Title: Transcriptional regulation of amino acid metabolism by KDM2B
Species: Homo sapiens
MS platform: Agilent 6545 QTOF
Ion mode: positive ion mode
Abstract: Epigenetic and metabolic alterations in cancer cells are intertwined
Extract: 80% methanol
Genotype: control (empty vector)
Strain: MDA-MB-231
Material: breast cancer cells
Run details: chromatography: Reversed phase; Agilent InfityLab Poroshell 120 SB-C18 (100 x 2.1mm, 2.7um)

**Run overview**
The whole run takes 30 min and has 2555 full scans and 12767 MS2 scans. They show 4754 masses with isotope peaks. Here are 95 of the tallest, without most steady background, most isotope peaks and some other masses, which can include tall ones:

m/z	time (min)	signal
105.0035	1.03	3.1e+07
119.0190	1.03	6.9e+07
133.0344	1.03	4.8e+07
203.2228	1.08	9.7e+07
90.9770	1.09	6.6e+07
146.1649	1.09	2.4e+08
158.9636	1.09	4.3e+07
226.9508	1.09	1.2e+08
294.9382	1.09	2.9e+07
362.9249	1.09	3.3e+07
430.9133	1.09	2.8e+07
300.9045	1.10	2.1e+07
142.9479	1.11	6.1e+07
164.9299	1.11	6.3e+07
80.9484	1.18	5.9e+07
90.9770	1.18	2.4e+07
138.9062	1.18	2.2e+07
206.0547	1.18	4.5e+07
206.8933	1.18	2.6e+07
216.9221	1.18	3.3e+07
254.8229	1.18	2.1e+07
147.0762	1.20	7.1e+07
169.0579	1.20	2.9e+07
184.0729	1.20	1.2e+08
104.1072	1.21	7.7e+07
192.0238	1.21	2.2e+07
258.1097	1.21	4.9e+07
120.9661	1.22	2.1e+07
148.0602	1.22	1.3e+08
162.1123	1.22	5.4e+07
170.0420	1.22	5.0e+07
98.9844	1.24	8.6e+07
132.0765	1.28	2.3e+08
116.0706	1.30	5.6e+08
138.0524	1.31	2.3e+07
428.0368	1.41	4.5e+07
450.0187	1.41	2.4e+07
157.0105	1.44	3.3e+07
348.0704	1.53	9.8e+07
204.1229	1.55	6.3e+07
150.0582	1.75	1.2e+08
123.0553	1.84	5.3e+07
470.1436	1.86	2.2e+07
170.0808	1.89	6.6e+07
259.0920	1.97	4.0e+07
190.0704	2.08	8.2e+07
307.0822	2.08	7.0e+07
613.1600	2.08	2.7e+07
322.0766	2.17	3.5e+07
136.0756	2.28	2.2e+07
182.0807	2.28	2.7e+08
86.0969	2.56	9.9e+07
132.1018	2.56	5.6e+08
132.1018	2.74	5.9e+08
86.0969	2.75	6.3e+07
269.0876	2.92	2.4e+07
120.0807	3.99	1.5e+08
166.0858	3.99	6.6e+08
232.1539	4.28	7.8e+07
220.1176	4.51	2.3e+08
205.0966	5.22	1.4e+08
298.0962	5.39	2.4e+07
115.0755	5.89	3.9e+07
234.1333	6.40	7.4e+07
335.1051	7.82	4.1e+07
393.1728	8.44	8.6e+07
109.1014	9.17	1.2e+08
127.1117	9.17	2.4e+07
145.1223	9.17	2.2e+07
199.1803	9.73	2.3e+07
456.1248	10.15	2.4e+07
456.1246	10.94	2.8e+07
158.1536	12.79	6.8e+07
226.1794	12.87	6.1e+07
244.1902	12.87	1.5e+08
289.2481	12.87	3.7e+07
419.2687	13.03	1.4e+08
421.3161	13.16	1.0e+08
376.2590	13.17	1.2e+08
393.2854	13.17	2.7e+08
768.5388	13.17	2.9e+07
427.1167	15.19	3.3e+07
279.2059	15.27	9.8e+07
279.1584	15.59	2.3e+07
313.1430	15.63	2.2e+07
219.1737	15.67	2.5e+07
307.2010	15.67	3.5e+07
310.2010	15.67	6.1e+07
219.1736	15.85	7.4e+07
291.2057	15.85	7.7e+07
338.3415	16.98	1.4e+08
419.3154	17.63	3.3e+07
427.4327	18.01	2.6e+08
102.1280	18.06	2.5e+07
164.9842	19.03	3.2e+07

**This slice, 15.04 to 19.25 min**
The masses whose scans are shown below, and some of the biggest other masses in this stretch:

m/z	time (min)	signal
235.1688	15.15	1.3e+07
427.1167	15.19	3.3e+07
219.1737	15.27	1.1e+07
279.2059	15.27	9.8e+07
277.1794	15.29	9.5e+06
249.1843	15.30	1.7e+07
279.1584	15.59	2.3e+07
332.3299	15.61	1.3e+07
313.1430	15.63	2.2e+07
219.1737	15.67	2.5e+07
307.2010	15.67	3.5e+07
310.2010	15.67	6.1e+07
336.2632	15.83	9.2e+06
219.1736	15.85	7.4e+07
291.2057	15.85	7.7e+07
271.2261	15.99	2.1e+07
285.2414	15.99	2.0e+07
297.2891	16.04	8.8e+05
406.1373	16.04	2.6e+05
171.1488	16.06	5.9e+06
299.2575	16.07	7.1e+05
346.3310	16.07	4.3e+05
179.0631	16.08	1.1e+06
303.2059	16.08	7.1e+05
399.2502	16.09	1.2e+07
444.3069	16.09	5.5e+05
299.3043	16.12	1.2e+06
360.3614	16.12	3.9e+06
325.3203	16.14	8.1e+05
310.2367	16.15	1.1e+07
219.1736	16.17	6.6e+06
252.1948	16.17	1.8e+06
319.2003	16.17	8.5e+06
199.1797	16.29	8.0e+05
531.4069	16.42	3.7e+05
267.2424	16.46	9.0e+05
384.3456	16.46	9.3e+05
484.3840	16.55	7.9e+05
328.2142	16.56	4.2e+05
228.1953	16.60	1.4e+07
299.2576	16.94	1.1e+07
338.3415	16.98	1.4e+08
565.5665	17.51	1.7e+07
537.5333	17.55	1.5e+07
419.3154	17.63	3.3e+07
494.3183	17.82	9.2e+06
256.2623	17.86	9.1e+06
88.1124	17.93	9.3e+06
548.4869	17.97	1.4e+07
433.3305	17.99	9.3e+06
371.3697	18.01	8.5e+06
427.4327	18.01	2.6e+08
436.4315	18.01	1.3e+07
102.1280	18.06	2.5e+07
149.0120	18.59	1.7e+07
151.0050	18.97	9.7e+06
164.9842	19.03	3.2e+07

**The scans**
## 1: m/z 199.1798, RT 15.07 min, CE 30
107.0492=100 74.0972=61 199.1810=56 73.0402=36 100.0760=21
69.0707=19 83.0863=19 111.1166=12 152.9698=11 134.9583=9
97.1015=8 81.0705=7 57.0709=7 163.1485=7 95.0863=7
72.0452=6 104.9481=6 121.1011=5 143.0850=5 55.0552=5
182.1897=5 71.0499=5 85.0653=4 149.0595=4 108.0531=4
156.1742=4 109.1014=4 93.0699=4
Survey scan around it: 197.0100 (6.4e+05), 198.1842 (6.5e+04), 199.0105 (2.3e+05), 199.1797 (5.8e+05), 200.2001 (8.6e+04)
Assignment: C11H23N2O+; most likely C11H22N2O as [M+H]+. No structure assigned.

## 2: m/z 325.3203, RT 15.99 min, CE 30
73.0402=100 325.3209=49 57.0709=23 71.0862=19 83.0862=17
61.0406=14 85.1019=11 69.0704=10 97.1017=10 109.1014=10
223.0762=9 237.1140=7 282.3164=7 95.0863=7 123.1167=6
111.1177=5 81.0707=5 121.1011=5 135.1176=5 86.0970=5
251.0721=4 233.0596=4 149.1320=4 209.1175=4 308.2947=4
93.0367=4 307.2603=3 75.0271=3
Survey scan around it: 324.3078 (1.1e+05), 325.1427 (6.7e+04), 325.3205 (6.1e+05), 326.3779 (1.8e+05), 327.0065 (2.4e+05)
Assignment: Tentative composition C20H41N2O+. The call may need more than this one scan.
Ranked candidates for C20H40N2O [M+H]+: [(Z)-nonadec-9-enyl]urea, CCCCCCCCCC=CCCCCCCCCNC(N)=O (0.28); other (0.72)

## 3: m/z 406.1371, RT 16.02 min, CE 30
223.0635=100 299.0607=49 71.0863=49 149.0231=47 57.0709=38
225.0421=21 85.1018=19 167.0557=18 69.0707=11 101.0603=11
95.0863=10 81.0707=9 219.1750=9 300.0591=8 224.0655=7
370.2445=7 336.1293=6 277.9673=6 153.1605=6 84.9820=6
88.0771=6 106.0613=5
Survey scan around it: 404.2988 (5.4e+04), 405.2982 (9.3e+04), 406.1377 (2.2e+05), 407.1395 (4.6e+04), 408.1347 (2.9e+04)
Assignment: Reads as siloxane background ion.

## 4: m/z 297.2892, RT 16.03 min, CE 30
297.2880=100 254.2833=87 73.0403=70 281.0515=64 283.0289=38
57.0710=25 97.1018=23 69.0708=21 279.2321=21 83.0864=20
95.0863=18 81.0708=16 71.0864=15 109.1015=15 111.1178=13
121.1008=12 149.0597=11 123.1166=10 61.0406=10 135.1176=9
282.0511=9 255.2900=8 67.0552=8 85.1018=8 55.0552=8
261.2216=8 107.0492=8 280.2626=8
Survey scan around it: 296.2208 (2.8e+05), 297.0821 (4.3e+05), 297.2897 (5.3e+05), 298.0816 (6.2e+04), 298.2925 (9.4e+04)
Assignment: Small ions: 111.1178 C8H15+, 109.1015 C8H13+, 97.1018 C7H13+, 95.0863 C7H11+, 73.0403 C2H5N2O+. Formula: undetermined. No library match.

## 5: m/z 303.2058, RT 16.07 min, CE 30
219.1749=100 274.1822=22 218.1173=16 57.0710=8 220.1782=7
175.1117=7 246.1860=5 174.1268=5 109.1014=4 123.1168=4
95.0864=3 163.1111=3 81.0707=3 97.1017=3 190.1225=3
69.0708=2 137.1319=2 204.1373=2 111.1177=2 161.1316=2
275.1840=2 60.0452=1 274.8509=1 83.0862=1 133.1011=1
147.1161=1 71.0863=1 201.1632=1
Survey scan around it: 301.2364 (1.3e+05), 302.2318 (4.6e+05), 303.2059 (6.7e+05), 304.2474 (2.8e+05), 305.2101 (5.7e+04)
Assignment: Candidate ion formulas, none certain: C18H27N2O2+ 0.38. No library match.

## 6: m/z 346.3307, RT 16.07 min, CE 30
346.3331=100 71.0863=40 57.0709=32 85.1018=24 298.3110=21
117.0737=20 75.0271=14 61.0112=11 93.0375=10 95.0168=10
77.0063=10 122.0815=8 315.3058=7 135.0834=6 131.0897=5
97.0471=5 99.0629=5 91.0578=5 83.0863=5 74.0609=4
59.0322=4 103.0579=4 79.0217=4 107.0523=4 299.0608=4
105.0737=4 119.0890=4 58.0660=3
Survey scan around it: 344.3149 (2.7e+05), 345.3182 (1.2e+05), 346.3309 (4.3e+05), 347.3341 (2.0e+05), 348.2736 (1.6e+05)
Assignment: Tentative composition C20H44NO3+. The call may need more than this one scan.

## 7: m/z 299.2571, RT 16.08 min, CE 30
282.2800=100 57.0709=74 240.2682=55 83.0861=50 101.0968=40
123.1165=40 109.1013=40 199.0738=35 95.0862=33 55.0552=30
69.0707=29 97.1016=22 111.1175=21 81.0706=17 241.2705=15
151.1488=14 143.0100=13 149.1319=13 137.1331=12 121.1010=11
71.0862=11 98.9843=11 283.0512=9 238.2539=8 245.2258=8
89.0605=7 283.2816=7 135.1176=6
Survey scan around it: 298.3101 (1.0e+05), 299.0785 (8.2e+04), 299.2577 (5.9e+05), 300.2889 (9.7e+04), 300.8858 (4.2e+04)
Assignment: C18H35O3+; most likely C18H34O3 as [M+H]+. No structure assigned.

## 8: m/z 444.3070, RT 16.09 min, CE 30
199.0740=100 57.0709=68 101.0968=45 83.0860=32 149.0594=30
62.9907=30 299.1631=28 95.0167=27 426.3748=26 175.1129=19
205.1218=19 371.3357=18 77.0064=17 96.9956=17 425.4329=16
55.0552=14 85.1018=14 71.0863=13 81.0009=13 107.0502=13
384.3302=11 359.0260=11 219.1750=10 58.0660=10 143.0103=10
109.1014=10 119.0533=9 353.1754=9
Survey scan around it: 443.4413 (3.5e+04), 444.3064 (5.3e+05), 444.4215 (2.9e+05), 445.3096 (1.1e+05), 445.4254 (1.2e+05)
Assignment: C20H47NO7P+; most likely C20H43O7P as [M+NH4]+. No structure assigned. A better scan would help confirm this.

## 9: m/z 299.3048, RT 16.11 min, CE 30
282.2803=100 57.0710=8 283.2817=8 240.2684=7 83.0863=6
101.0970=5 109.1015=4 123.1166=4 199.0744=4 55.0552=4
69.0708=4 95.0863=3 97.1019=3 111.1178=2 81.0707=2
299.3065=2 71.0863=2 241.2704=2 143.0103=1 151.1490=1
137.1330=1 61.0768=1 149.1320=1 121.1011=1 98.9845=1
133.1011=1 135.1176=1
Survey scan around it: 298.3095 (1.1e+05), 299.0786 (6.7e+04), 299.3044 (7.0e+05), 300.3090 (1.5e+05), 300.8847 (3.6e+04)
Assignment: Mass differences fit NH3 to 282.2803. [M+H]+ of C18H38N2O; a weak lead is N-(2-aminoethyl)hexadecanamide, CCCCCCCCCCCCCCCC(=O)NCCN or something close to it.

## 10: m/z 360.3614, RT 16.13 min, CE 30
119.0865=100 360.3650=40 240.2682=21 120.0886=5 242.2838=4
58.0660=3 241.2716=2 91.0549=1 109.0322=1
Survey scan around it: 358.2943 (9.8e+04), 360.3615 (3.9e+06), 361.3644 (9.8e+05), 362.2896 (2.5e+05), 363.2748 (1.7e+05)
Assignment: [M]+ of C25H46N; a weak lead is (4-ethylphenyl)methyl-dimethyl-tetradecylazanium, CCCCCCCCCCCCCC[N+](C)(C)Cc1ccc(CC)cc1 or something close to it.

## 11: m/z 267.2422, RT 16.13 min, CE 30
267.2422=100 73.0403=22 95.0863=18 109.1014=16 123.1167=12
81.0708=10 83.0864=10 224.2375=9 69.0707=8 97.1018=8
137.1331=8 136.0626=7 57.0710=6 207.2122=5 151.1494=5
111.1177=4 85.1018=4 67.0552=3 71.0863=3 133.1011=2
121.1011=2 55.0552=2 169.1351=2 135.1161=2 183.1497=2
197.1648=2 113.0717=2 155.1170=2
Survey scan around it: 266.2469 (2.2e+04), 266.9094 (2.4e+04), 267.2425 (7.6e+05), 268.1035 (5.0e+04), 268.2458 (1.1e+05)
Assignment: Mass differences fit HNCO to 224.2375. Small ions: 109.1014 C8H13+, 97.1018 C7H13+, 95.0863 C7H11+, 83.0864 C6H11+, 73.0403 C2H5N2O+. Candidate ion formulas, none certain: C16H31N2O+ 0.61. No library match.

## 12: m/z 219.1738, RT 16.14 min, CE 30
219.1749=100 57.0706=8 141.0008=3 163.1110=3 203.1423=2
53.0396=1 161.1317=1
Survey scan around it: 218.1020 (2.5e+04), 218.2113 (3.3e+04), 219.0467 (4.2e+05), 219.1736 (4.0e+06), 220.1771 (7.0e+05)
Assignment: The ion is C15H23O+. A better scan would help confirm this.

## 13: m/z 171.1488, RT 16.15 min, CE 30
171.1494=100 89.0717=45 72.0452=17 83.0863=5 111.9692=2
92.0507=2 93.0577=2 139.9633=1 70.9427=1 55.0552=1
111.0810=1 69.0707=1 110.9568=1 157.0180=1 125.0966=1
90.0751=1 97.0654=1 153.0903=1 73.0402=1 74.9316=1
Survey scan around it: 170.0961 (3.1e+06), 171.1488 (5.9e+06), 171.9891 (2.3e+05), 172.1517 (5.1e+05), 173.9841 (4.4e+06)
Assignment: [M+H]+ of C9H18N2O; best candidate, uncertain: 3-Cyclohexyl-1,1-dimethylurea, CN(C)C(=O)NC1CCCCC1.
Ranked candidates for C9H18N2O [M+H]+: 3-Cyclohexyl-1,1-dimethylurea, CN(C)C(=O)NC1CCCCC1 (0.65); other (0.35)

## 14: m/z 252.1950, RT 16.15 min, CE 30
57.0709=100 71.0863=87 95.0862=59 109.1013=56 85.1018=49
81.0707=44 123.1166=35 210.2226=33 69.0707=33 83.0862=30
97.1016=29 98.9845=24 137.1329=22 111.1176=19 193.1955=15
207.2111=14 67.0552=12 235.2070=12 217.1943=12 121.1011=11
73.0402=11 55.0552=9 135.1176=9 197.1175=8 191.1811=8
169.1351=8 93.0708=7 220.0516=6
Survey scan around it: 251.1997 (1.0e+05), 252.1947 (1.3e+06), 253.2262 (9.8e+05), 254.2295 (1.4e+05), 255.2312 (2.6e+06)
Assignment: C15H26NO2+; most likely C15H22O2 as [M+NH4]+. No structure assigned.

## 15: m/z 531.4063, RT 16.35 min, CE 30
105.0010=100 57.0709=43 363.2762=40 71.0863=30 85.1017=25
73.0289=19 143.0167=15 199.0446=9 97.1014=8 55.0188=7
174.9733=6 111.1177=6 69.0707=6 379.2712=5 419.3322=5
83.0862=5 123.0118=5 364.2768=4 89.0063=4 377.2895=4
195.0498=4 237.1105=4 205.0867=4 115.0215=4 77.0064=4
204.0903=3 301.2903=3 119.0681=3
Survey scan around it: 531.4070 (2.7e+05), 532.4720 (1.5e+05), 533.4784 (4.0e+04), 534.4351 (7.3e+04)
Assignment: Likely CCCCCCCCCCCCOC(=O)CCSCCC(=O)OCCCCCCC(O)CCCCC or a close isomer (C30H58O5S, [M+H]+). Class: Carboxylic acids and derivatives.

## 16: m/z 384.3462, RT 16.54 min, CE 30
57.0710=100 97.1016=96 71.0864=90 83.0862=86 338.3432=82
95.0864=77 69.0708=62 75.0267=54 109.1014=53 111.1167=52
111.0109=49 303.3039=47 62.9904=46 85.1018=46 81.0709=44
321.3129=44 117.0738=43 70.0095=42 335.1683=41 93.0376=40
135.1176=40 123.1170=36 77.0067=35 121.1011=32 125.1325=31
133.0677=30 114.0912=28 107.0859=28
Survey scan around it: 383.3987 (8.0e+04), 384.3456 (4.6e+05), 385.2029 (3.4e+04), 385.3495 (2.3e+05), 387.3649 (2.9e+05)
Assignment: Mass differences fit CH2O2 to 338.3432. C23H46NO3+; most likely C23H45NO3 as [M+H]+. No structure assigned.

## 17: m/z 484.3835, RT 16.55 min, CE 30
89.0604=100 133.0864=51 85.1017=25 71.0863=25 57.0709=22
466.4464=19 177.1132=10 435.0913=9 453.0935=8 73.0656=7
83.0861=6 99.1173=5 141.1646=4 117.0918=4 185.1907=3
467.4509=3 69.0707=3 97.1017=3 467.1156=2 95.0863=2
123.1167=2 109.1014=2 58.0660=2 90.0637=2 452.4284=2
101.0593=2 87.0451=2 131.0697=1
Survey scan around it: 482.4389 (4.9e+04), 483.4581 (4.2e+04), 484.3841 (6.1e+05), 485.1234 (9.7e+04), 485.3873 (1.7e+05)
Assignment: [M+NH4]+ of C24H50O8; a weak lead is CCCCCCCCCCOCCOCCOCCOCCOCCOCCOCCO or something close to it. Class: Organooxygen compounds.

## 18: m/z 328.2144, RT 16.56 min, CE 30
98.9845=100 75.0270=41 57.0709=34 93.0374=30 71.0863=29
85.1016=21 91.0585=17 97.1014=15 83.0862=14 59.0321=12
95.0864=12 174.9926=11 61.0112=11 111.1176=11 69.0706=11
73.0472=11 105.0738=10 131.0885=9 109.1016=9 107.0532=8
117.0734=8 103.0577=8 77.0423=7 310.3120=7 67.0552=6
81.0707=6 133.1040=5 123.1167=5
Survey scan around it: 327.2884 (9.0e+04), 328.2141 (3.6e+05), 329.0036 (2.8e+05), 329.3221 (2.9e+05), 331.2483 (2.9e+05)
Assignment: Small ions: 97.1014 C7H13+, 95.0864 C7H11+, 85.1016 C6H13+, 83.0862 C6H11+, 71.0863 C5H11+. Formula: undetermined. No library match.

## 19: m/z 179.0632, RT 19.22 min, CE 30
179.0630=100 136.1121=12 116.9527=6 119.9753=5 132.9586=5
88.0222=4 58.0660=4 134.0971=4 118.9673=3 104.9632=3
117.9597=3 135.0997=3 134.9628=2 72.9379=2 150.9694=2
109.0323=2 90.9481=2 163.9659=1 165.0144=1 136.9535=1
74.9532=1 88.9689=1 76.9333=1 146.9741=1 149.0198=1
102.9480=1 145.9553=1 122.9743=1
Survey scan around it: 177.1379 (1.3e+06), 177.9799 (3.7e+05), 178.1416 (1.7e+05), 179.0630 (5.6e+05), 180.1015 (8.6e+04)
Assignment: Formula: undetermined. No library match.

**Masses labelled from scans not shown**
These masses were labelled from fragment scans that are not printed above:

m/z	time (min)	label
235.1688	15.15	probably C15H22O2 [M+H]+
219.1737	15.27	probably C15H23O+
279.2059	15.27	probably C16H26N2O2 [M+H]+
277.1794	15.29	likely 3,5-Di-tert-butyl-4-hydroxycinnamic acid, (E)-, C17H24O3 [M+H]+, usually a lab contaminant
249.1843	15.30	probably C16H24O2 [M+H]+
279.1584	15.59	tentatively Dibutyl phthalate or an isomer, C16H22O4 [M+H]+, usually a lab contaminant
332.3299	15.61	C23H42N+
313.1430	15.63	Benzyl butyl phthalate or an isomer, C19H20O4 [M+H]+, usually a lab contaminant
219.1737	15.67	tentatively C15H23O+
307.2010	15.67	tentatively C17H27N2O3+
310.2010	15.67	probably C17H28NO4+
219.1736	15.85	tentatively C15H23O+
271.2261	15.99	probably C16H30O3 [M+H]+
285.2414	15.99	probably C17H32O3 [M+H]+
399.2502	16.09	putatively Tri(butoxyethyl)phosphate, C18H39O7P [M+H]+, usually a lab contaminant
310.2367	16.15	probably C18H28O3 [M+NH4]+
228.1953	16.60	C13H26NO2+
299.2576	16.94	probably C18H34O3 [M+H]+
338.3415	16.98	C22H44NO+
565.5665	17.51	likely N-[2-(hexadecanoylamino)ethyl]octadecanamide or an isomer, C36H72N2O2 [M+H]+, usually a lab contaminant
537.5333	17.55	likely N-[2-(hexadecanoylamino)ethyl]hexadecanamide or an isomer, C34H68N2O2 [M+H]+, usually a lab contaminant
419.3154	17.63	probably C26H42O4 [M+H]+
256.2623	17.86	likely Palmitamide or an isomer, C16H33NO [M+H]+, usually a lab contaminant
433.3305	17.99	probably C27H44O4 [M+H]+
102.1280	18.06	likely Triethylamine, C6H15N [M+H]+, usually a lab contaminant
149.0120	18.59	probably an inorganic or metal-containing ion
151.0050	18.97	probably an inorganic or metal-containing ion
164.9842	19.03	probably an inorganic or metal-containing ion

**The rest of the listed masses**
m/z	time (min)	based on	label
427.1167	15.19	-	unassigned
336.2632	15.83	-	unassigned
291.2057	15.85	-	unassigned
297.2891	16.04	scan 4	unassigned
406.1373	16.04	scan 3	probably a siloxane background ion
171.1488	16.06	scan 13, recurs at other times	tentatively 3-Cyclohexyl-1,1-dimethylurea, C9H18N2O [M+H]+ (perhaps background, or a peak's tail)
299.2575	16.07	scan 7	probably C18H34O3 [M+H]+
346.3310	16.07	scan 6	tentatively C20H44NO3+
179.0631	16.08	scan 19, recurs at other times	unassigned (perhaps background, or a peak's tail)
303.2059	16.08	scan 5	unassigned
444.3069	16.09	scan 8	probably C20H43O7P [M+NH4]+
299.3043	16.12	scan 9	tentatively N-(2-aminoethyl)hexadecanamide or an isomer, C18H38N2O [M+H]+, usually a lab contaminant
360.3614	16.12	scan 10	tentatively (4-ethylphenyl)methyl-dimethyl-tetradecylazanium or an isomer, C25H46N [M]+, usually a lab contaminant
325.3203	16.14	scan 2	tentatively C20H41N2O+
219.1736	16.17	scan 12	probably C15H23O+
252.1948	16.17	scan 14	probably C15H22O2 [M+NH4]+
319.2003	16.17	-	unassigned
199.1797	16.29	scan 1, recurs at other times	probably C11H22N2O [M+H]+ (perhaps background, or a peak's tail)
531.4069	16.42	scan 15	likely CCCCCCCCCCCCOC(=O)CCSCCC(=O)OCCCCCCC(O)CCCCC or an isomer, C30H58O5S [M+H]+, usually a lab contaminant
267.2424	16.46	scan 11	unassigned
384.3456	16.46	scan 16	probably C23H45NO3 [M+H]+
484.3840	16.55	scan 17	tentatively CCCCCCCCCCOCCOCCOCCOCCOCCOCCOCCO or an isomer, C24H50O8 [M+NH4]+, usually a lab contaminant
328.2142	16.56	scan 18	unassigned
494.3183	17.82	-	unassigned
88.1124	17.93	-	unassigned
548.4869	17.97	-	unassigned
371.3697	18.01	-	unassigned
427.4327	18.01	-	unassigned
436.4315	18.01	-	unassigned